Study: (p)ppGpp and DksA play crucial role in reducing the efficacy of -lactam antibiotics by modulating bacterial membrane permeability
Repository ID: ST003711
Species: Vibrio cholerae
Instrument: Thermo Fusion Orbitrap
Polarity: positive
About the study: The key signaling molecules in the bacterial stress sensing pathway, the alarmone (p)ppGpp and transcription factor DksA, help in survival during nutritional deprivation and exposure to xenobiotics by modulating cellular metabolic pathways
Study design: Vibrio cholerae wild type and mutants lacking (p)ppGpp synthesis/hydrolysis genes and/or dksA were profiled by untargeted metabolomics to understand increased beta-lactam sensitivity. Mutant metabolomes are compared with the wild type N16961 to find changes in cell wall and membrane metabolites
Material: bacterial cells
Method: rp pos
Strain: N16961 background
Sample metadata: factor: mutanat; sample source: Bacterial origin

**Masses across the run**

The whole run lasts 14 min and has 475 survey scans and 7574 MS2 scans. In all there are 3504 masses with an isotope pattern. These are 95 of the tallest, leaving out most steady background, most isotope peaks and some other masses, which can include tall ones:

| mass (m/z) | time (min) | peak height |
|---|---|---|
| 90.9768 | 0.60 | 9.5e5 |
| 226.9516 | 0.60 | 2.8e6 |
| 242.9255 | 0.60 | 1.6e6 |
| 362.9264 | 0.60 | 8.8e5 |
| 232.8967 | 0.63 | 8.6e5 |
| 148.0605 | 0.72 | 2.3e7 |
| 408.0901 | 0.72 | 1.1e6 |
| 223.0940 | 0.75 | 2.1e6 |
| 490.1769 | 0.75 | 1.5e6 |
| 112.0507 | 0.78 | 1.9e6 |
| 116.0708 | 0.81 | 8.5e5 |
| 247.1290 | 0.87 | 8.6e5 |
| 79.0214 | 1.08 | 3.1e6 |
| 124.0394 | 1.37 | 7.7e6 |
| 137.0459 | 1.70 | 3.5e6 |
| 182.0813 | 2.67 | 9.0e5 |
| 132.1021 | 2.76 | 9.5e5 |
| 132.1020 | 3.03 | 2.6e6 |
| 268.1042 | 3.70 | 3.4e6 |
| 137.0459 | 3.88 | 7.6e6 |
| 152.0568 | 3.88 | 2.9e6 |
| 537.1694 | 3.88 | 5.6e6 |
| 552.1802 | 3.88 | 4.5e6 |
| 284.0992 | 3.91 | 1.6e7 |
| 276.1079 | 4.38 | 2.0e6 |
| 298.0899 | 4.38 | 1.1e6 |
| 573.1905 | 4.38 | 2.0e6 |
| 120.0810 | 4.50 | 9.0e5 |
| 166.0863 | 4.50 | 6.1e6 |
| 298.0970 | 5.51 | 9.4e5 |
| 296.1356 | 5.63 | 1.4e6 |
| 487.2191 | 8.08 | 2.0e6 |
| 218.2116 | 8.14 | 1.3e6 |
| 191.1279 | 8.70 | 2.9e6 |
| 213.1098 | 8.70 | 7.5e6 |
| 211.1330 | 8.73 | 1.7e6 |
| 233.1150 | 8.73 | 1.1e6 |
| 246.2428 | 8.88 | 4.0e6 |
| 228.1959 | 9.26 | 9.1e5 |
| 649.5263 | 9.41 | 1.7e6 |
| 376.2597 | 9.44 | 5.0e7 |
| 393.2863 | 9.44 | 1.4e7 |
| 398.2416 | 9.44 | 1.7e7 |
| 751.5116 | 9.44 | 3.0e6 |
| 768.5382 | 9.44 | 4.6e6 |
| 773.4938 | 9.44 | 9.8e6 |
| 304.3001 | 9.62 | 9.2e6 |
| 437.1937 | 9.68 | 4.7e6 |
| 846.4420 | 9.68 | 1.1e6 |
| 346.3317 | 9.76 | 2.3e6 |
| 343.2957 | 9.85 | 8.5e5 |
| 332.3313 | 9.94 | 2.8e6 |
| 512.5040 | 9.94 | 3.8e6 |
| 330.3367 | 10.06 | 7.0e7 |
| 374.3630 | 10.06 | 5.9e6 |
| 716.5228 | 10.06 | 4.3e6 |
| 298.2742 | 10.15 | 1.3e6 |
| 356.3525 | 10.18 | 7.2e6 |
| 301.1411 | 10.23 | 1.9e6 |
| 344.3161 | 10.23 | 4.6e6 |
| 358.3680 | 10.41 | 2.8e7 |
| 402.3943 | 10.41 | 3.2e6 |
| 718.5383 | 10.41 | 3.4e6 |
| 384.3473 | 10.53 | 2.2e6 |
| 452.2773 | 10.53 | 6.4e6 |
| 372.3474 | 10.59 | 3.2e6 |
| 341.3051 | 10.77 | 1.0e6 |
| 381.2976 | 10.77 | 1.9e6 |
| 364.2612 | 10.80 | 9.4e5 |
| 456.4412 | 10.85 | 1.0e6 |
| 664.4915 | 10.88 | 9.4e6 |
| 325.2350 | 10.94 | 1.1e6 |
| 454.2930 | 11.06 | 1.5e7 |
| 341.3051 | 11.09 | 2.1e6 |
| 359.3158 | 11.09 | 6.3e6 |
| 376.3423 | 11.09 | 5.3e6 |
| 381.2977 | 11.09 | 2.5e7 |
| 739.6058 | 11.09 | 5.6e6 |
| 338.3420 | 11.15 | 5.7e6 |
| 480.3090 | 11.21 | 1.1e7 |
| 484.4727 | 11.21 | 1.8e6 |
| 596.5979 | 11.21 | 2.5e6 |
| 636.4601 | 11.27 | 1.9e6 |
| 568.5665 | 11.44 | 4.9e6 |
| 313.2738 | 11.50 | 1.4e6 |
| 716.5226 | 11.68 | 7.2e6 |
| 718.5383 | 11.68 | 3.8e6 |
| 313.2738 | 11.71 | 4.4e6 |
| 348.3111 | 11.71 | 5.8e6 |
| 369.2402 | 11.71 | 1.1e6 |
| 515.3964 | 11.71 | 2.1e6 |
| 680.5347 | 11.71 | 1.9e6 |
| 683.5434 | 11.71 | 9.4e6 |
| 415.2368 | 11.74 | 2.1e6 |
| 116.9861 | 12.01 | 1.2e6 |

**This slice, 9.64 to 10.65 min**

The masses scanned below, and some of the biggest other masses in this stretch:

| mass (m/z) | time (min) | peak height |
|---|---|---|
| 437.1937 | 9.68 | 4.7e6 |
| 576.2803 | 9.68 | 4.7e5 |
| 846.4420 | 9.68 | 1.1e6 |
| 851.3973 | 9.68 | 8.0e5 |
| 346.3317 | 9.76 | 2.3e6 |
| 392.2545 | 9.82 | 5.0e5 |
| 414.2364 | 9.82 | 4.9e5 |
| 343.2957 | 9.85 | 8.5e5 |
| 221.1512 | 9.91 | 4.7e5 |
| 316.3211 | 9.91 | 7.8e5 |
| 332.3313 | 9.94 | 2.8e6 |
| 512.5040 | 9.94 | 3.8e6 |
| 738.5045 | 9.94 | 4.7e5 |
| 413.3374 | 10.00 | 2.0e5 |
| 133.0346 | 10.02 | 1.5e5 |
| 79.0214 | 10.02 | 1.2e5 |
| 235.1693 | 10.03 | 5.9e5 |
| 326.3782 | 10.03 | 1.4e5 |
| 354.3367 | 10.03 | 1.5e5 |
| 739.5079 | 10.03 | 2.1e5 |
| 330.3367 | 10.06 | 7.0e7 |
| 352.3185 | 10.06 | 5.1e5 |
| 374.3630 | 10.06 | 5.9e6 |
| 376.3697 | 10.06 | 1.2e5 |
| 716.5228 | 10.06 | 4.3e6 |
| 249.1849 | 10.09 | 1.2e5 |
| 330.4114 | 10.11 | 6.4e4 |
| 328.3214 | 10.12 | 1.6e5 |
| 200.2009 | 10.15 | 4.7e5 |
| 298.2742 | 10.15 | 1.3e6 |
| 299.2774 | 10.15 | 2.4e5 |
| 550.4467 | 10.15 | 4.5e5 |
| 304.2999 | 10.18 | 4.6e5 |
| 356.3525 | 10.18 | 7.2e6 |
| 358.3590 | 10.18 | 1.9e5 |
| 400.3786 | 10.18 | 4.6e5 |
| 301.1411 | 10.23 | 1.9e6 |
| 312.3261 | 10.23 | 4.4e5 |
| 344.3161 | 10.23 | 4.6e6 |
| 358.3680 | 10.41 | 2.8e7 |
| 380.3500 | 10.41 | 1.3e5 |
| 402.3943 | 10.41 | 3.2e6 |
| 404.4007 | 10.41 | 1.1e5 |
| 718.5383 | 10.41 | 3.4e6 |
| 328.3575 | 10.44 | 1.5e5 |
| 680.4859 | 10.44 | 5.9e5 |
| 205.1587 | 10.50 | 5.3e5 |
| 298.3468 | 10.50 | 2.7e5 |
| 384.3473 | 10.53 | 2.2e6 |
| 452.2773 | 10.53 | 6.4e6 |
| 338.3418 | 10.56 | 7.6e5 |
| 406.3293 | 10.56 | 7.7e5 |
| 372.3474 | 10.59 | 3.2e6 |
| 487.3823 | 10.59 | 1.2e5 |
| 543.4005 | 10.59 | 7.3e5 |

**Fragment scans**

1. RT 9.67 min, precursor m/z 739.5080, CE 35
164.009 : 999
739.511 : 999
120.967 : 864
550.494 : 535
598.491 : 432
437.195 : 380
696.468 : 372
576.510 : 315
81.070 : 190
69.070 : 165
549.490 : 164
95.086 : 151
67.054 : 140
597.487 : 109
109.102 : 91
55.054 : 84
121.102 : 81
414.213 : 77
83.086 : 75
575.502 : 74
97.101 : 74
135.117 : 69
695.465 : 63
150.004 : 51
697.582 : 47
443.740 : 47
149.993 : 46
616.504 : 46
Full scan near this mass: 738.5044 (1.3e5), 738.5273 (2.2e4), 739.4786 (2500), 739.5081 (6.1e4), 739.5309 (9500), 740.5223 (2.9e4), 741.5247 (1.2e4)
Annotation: Likely the lipid PE 34:2 (C39H74NO8P, [M+Na]+). The selected precursor is its M+1 isotope peak. Confidence 0.86.

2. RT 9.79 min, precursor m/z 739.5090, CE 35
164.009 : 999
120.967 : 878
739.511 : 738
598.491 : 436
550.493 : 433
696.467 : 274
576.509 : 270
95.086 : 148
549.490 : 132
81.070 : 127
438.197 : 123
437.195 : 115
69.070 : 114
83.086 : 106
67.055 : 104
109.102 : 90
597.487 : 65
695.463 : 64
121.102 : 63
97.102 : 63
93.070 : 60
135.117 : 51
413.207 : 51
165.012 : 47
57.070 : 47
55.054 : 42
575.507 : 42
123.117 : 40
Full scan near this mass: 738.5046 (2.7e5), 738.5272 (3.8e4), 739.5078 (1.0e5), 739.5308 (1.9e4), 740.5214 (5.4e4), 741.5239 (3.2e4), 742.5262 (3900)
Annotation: The ion is C39H74NNaO8P+. The selected precursor is its M+1 isotope peak.

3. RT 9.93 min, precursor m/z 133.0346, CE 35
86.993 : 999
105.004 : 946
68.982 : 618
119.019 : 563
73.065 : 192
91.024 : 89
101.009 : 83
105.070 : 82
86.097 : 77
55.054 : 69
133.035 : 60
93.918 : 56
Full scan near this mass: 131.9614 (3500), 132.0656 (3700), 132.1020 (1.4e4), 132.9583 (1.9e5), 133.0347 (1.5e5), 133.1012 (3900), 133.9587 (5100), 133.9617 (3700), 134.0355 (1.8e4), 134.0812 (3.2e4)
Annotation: Probably not a sample metabolite as such: magnesium adduct ion, MgC3H9O4+. Confidence 0.97. The spectrum may be mixed.

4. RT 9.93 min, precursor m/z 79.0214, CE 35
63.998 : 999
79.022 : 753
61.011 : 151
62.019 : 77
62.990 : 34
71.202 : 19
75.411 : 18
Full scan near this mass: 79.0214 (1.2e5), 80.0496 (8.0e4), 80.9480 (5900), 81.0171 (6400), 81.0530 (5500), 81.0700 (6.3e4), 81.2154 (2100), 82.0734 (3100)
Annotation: [M+H]+ of C2H6OS: Dimethyl sulfoxide, C[S+](C)[O-]. Confidence 0.90.
Ranked candidates for C2H6OS [M+H]+: Dimethyl sulfoxide, C[S+](C)[O-], p=90% | something else, p=10%
Annotated peaks: m/z 61.011 C2H5S+ (loss of H2O) | m/z 79.022 C2H7OS+ precursor

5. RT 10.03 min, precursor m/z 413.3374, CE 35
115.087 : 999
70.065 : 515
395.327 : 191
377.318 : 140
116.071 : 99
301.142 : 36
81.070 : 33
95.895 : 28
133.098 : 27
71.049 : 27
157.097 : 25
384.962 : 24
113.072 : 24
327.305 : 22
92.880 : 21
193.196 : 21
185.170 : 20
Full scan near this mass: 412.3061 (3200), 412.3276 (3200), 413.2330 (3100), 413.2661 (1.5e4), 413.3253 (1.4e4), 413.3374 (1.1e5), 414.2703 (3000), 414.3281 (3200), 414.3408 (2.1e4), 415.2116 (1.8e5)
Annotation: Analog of FA 16:1 amide of ornithine; mass difference +44.0262, +C2H4O. 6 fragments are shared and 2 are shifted. That gives C23H44N2O4 ([M+H]+). The link is tentative.
Annotated peaks: m/z 70.065 C4H8N+ | m/z 71.049 C4H7O+ | m/z 81.070 C6H9+ | m/z 115.087 C5H11N2O+ | m/z 116.071 C5H10NO2+ | m/z 133.098 C5H13N2O2+ | m/z 157.097 C7H13N2O2+ | m/z 377.318 C23H41N2O2+ (loss of 2 H2O) | m/z 395.327 C23H43N2O3+ (loss of H2O)

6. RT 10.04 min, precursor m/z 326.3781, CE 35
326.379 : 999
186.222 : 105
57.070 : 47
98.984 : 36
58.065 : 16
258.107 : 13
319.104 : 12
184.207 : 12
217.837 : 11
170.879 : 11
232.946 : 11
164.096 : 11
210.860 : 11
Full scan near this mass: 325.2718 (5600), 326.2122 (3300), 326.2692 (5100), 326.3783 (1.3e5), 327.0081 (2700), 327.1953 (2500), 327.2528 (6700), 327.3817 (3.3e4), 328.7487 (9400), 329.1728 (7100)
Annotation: Didecyl-dimethylammonium, CCCCCCCCCC[N+](C)(C)CCCCCCCCCC or a close isomer (C22H48N, [M]+). Confidence 0.91.
Annotated peaks: m/z 57.070 C4H9+ | m/z 58.065 C3H8N+ | m/z 184.207 C12H26N+ | m/z 186.222 C12H28N+ | m/z 326.379 C22H48N+ precursor

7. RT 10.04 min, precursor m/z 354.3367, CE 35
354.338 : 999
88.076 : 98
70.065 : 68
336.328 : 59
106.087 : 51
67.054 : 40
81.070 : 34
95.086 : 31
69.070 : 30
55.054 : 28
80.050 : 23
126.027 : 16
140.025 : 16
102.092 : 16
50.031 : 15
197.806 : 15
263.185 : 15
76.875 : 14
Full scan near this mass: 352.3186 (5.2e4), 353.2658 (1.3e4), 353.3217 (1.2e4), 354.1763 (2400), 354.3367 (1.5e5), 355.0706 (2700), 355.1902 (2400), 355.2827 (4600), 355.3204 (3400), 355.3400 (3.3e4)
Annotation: The ion is C22H44NO2+. Confidence 0.99.
Ranked candidates for C22H43NO2 [M+H]+: CCCCCC=CCC=CCCCCCCCCN(CCO)CCO, p=32% | something else, p=68%
Annotated peaks: m/z 55.054 C4H7+ | m/z 67.054 C5H7+ | m/z 69.070 C5H9+ | m/z 70.065 C4H8N+ | m/z 80.050 C5H6N+ | m/z 81.070 C6H9+ | m/z 88.076 C4H10NO+ | m/z 95.086 C7H11+ | m/z 102.092 C5H12NO+ | m/z 106.087 C4H12NO2+ | m/z 336.328 C22H42NO+ (loss of H2O) | m/z 354.338 C22H44NO2+ precursor

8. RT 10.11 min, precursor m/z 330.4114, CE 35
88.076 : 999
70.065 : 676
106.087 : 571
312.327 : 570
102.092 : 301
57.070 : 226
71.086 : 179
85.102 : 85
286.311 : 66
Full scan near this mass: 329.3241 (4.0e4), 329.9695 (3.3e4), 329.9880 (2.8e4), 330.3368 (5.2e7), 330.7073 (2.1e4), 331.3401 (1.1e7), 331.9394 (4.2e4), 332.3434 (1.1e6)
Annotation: By mass alone: 106.087 C4H12NO2+, 102.092 C5H12NO+, 88.076 C4H10NO+, 85.102 C6H13+, 71.086 C5H11+, 70.065 C4H8N+, 57.070 C4H9+. No formula scored well. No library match. The spectrum may be mixed.

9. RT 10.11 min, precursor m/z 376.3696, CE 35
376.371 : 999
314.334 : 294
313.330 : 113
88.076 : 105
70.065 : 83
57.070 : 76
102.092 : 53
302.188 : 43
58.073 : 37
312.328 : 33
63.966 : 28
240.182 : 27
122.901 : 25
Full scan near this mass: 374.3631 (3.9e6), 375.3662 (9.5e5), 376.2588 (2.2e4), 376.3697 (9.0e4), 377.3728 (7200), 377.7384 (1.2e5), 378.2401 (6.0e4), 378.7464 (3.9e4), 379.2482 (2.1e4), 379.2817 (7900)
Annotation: Tentative composition C22H48NO3+. The selected precursor is its M+2 isotope peak.

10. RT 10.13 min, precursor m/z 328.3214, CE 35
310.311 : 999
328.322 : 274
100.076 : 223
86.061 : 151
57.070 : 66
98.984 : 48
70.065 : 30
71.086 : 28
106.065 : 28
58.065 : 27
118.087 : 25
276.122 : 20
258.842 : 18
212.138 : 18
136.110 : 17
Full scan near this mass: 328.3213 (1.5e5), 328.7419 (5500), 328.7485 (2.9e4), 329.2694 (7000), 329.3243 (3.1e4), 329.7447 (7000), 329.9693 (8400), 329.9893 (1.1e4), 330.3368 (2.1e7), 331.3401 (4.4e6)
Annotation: C20H42NO2+; most likely C20H41NO2 as [M+H]+. No structure assigned. Confidence 0.86.
Annotated peaks: m/z 57.070 C4H9+ | m/z 86.061 C4H8NO+ | m/z 100.076 C5H10NO+ | m/z 310.311 C20H40NO+ (loss of H2O) | m/z 328.322 C20H42NO2+ precursor

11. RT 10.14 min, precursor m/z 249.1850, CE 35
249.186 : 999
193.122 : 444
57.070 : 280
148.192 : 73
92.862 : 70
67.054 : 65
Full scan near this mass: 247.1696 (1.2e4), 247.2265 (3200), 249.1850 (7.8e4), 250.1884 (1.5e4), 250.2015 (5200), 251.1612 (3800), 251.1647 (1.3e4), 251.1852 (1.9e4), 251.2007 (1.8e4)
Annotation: The ion is C16H25O2+. Confidence 0.98.
Ranked candidates for C16H24O2 [M+H]+: 3',5'-Bis(tert-butyl)-4'-hydroxyacetophenone, CC(=O)c1cc(C(C)(C)C)c(O)c(C(C)(C)C)c1, p=43% | 2-tert-butyl-5-cyclohexyloxyphenol, CC(C)(C)c1ccc(OC2CCCCC2)cc1O, p=7% | 4-tert-butyl-3-methoxy-2-(3-methylbut-2-enyl)phenol, COc1c(C(C)(C)C)ccc(O)c1CC=C(C)C, p=4% | something else, p=46%
Annotated peaks: m/z 57.070 C4H9+ | m/z 67.054 C5H7+ | m/z 193.122 C12H17O2+ (loss of C4H8) | m/z 249.186 C16H25O2+ precursor

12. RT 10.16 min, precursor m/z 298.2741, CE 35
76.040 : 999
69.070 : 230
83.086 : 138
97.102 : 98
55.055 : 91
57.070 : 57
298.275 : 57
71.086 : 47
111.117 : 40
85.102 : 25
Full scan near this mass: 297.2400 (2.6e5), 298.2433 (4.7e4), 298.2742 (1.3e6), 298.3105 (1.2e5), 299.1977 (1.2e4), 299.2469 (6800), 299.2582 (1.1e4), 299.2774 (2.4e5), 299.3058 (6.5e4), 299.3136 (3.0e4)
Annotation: C18H36NO2+; most likely C18H35NO2 as [M+H]+. No structure assigned. Confidence 0.86. Class: Carboxylic acids and derivatives.
Annotated peaks: m/z 55.055 C4H7+ | m/z 57.070 C4H9+ | m/z 69.070 C5H9+ | m/z 71.086 C5H11+ | m/z 76.040 C2H6NO2+ | m/z 83.086 C6H11+ | m/z 97.102 C7H13+ | m/z 298.275 C18H36NO2+ precursor

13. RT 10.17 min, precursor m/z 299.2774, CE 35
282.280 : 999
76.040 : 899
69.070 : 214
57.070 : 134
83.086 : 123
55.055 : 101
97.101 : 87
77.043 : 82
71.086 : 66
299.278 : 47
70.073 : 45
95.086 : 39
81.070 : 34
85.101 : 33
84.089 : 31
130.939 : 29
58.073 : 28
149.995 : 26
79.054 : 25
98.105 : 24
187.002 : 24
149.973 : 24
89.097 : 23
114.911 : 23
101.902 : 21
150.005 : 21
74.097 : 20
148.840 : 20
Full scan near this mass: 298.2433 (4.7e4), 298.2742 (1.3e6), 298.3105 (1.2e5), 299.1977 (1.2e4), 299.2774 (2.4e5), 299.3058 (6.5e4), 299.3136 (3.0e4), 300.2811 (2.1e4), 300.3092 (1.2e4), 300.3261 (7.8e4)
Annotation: C18H36NO2+; most likely C18H35NO2 as [M+H]+. No structure assigned. Confidence 0.80. Class: Carboxylic acids and derivatives. The selected precursor is its M+1 isotope peak.

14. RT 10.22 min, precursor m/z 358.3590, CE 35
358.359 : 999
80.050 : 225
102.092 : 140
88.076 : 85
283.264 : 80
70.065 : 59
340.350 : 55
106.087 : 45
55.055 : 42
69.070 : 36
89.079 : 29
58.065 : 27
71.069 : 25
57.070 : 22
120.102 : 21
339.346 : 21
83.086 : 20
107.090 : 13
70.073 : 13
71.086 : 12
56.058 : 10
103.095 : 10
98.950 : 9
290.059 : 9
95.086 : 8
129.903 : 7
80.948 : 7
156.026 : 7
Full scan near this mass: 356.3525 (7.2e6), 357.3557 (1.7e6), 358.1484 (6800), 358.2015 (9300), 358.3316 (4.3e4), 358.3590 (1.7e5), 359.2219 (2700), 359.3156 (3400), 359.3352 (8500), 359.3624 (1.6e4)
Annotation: Neutral losses: H2O to 340.350. By mass alone: 120.102 C5H14NO2+, 106.087 C4H12NO2+, 102.092 C5H12NO+, 88.076 C4H10NO+, 83.086 C6H11+, 80.050 C5H6N+, 71.086 C5H11+, 70.065 C4H8N+, 69.070 C5H9+, 58.065 C3H8N+, 57.070 C4H9+, 55.055 C4H7+. No formula scored well. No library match.

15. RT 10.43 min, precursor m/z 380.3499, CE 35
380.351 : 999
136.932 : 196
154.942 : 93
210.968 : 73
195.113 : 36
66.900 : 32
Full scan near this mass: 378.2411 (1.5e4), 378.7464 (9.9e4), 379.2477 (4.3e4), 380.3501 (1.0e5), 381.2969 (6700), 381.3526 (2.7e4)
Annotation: The ion is C22H47NNaO2+. This ion alone may not settle the call.

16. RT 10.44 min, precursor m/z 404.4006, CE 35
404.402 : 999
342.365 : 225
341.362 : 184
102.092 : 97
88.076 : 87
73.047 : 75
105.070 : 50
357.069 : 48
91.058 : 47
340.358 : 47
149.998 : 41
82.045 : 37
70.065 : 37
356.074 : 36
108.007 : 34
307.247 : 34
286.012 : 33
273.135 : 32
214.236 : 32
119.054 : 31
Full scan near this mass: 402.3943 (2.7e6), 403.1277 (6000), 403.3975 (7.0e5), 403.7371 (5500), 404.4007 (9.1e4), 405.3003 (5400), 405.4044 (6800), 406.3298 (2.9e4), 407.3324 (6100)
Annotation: By mass alone: 105.070 C8H9+, 102.092 C5H12NO+, 88.076 C4H10NO+, 70.065 C4H8N+. No formula scored well. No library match.

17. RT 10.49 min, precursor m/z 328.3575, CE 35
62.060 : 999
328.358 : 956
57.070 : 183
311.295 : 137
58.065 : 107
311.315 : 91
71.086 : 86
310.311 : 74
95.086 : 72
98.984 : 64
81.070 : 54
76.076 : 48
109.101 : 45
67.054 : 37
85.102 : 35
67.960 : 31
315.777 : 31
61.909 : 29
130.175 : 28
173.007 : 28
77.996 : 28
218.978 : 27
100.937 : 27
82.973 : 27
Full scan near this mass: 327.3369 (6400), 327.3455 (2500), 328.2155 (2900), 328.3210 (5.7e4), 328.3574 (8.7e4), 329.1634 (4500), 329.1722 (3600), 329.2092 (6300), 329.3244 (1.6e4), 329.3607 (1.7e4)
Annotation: Tentative composition C21H46NO+. This spectrum alone may not be enough to confirm it. Confidence 0.83.
Annotated peaks: m/z 57.070 C4H9+ | m/z 58.065 C3H8N+ | m/z 62.060 C2H8NO+ | m/z 71.086 C5H11+ | m/z 76.076 C3H10NO+ | m/z 81.070 C6H9+ | m/z 95.086 C7H11+ | m/z 109.101 C8H13+ | m/z 328.358 C21H46NO+ precursor

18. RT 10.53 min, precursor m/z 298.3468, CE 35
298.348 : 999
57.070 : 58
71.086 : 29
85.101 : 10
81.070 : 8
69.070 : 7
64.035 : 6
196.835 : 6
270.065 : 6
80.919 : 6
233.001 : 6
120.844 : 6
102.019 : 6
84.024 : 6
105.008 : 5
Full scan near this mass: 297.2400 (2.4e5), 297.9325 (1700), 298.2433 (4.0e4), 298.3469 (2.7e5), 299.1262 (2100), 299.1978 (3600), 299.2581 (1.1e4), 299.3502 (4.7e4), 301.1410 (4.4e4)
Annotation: The ion is C20H44N+. A better scan would help confirm this. Confidence 0.97.
Annotated peaks: m/z 57.070 C4H9+ | m/z 69.070 C5H9+ | m/z 71.086 C5H11+ | m/z 85.101 C6H13+ | m/z 298.348 C20H44N+ precursor

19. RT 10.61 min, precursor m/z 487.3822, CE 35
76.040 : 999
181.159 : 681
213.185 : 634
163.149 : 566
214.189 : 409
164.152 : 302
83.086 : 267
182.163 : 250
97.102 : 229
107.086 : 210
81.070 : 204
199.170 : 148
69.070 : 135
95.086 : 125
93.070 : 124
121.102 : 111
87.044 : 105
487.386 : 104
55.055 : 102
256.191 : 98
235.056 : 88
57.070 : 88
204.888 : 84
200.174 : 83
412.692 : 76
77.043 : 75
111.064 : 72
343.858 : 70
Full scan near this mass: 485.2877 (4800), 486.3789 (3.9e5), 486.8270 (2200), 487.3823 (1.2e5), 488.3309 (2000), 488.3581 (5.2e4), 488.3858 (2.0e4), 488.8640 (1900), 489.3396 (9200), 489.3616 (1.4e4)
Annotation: By mass alone: 163.149 C12H19+, 121.102 C9H13+, 107.086 C8H11+, 97.102 C7H13+, 95.086 C7H11+, 93.070 C7H9+, 87.044 C4H7O2+, 83.086 C6H11+, 81.070 C6H9+, 76.040 C2H6NO2+, 69.070 C5H9+, 57.070 C4H9+, 55.055 C4H7+. No formula scored well. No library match.

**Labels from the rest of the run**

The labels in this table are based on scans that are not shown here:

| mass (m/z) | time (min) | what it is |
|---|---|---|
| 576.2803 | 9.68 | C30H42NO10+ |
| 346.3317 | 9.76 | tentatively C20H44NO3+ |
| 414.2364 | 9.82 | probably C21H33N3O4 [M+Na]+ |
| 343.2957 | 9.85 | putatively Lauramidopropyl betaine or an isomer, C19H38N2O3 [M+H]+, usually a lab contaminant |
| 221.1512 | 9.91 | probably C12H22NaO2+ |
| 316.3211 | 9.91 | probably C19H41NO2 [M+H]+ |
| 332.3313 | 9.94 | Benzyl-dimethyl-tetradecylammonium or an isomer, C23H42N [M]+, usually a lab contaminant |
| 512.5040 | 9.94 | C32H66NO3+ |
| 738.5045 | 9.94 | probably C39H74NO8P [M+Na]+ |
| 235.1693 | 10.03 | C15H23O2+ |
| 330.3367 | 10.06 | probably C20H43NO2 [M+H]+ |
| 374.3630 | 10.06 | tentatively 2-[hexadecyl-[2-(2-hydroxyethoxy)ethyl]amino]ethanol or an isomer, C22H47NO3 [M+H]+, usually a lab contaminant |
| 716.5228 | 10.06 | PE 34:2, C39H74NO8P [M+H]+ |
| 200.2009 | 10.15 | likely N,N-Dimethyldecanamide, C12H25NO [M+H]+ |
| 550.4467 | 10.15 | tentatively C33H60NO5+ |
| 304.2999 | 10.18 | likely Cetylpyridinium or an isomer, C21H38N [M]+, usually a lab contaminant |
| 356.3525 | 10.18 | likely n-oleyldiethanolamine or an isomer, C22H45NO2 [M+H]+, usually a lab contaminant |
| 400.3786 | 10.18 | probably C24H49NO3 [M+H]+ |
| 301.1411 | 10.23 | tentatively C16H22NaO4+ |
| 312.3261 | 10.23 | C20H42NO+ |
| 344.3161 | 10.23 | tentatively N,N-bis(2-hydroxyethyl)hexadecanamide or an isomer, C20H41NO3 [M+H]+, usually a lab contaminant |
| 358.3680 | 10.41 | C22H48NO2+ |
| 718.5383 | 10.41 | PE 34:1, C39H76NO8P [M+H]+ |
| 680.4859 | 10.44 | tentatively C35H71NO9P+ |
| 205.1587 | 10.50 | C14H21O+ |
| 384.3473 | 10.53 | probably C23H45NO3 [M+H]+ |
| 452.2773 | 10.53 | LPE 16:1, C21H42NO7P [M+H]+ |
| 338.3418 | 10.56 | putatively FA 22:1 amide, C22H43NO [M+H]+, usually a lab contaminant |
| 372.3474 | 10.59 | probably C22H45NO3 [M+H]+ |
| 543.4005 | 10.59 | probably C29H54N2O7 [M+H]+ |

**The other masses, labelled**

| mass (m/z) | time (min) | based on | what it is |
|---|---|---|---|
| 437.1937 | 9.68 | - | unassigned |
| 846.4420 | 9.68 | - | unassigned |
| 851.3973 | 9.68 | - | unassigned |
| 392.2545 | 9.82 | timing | probably [M+H]+ of the molecule that gives 414.2364 (C21H33N3O4) |
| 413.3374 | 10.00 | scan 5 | probably C23H44N2O4 [M+H]+ |
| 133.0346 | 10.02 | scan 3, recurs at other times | probably a magnesium adduct ion (perhaps background, or a peak's tail) |
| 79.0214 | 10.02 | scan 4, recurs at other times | Dimethyl sulfoxide, C2H6OS [M+H]+, usually a lab contaminant (perhaps background, or a peak's tail) |
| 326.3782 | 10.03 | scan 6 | Didecyl-dimethylammonium or an isomer, C22H48N [M]+, usually a lab contaminant |
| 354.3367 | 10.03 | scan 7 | C22H44NO2+ |
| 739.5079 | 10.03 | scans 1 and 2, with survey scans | probably an isotope peak of 738.5045 |
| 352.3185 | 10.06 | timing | probably [M+Na]+ of the molecule that gives 330.3367 (C20H43NO2) |
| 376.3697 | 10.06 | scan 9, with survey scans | probably an isotope peak of 374.3630 |
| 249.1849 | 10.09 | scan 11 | C16H25O2+ |
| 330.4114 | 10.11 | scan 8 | unassigned |
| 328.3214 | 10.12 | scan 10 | probably C20H41NO2 [M+H]+ |
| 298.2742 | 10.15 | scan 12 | probably C18H35NO2 [M+H]+ |
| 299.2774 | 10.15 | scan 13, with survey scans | probably an isotope peak of 298.2742 |
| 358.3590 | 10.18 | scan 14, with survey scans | probably an isotope peak of 356.3525 |
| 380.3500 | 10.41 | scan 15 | probably C22H47NNaO2+ |
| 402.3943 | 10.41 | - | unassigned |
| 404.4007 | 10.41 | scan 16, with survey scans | probably an isotope peak of 402.3943 |
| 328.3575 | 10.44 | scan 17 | tentatively C21H46NO+ |
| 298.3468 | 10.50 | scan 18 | probably C20H44N+ |
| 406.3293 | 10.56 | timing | probably [M+Na]+ of the molecule that gives 384.3473 (C23H45NO3) |
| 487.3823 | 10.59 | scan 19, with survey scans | probably an isotope peak of 486.3789 |

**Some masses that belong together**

- At 9.82 min, 2 masses probably come from one molecule, C21H33N3O4: 414.2364 [M+Na]+ and 392.2545 [M+H]+.
- At 10.06 min, 2 masses probably come from one molecule, C20H43NO2: 330.3367 [M+H]+ and 352.3185 [M+Na]+.
- At 10.53 min, 2 masses probably come from one molecule, C23H45NO3: 384.3473 [M+H]+ and 406.3293 [M+Na]+.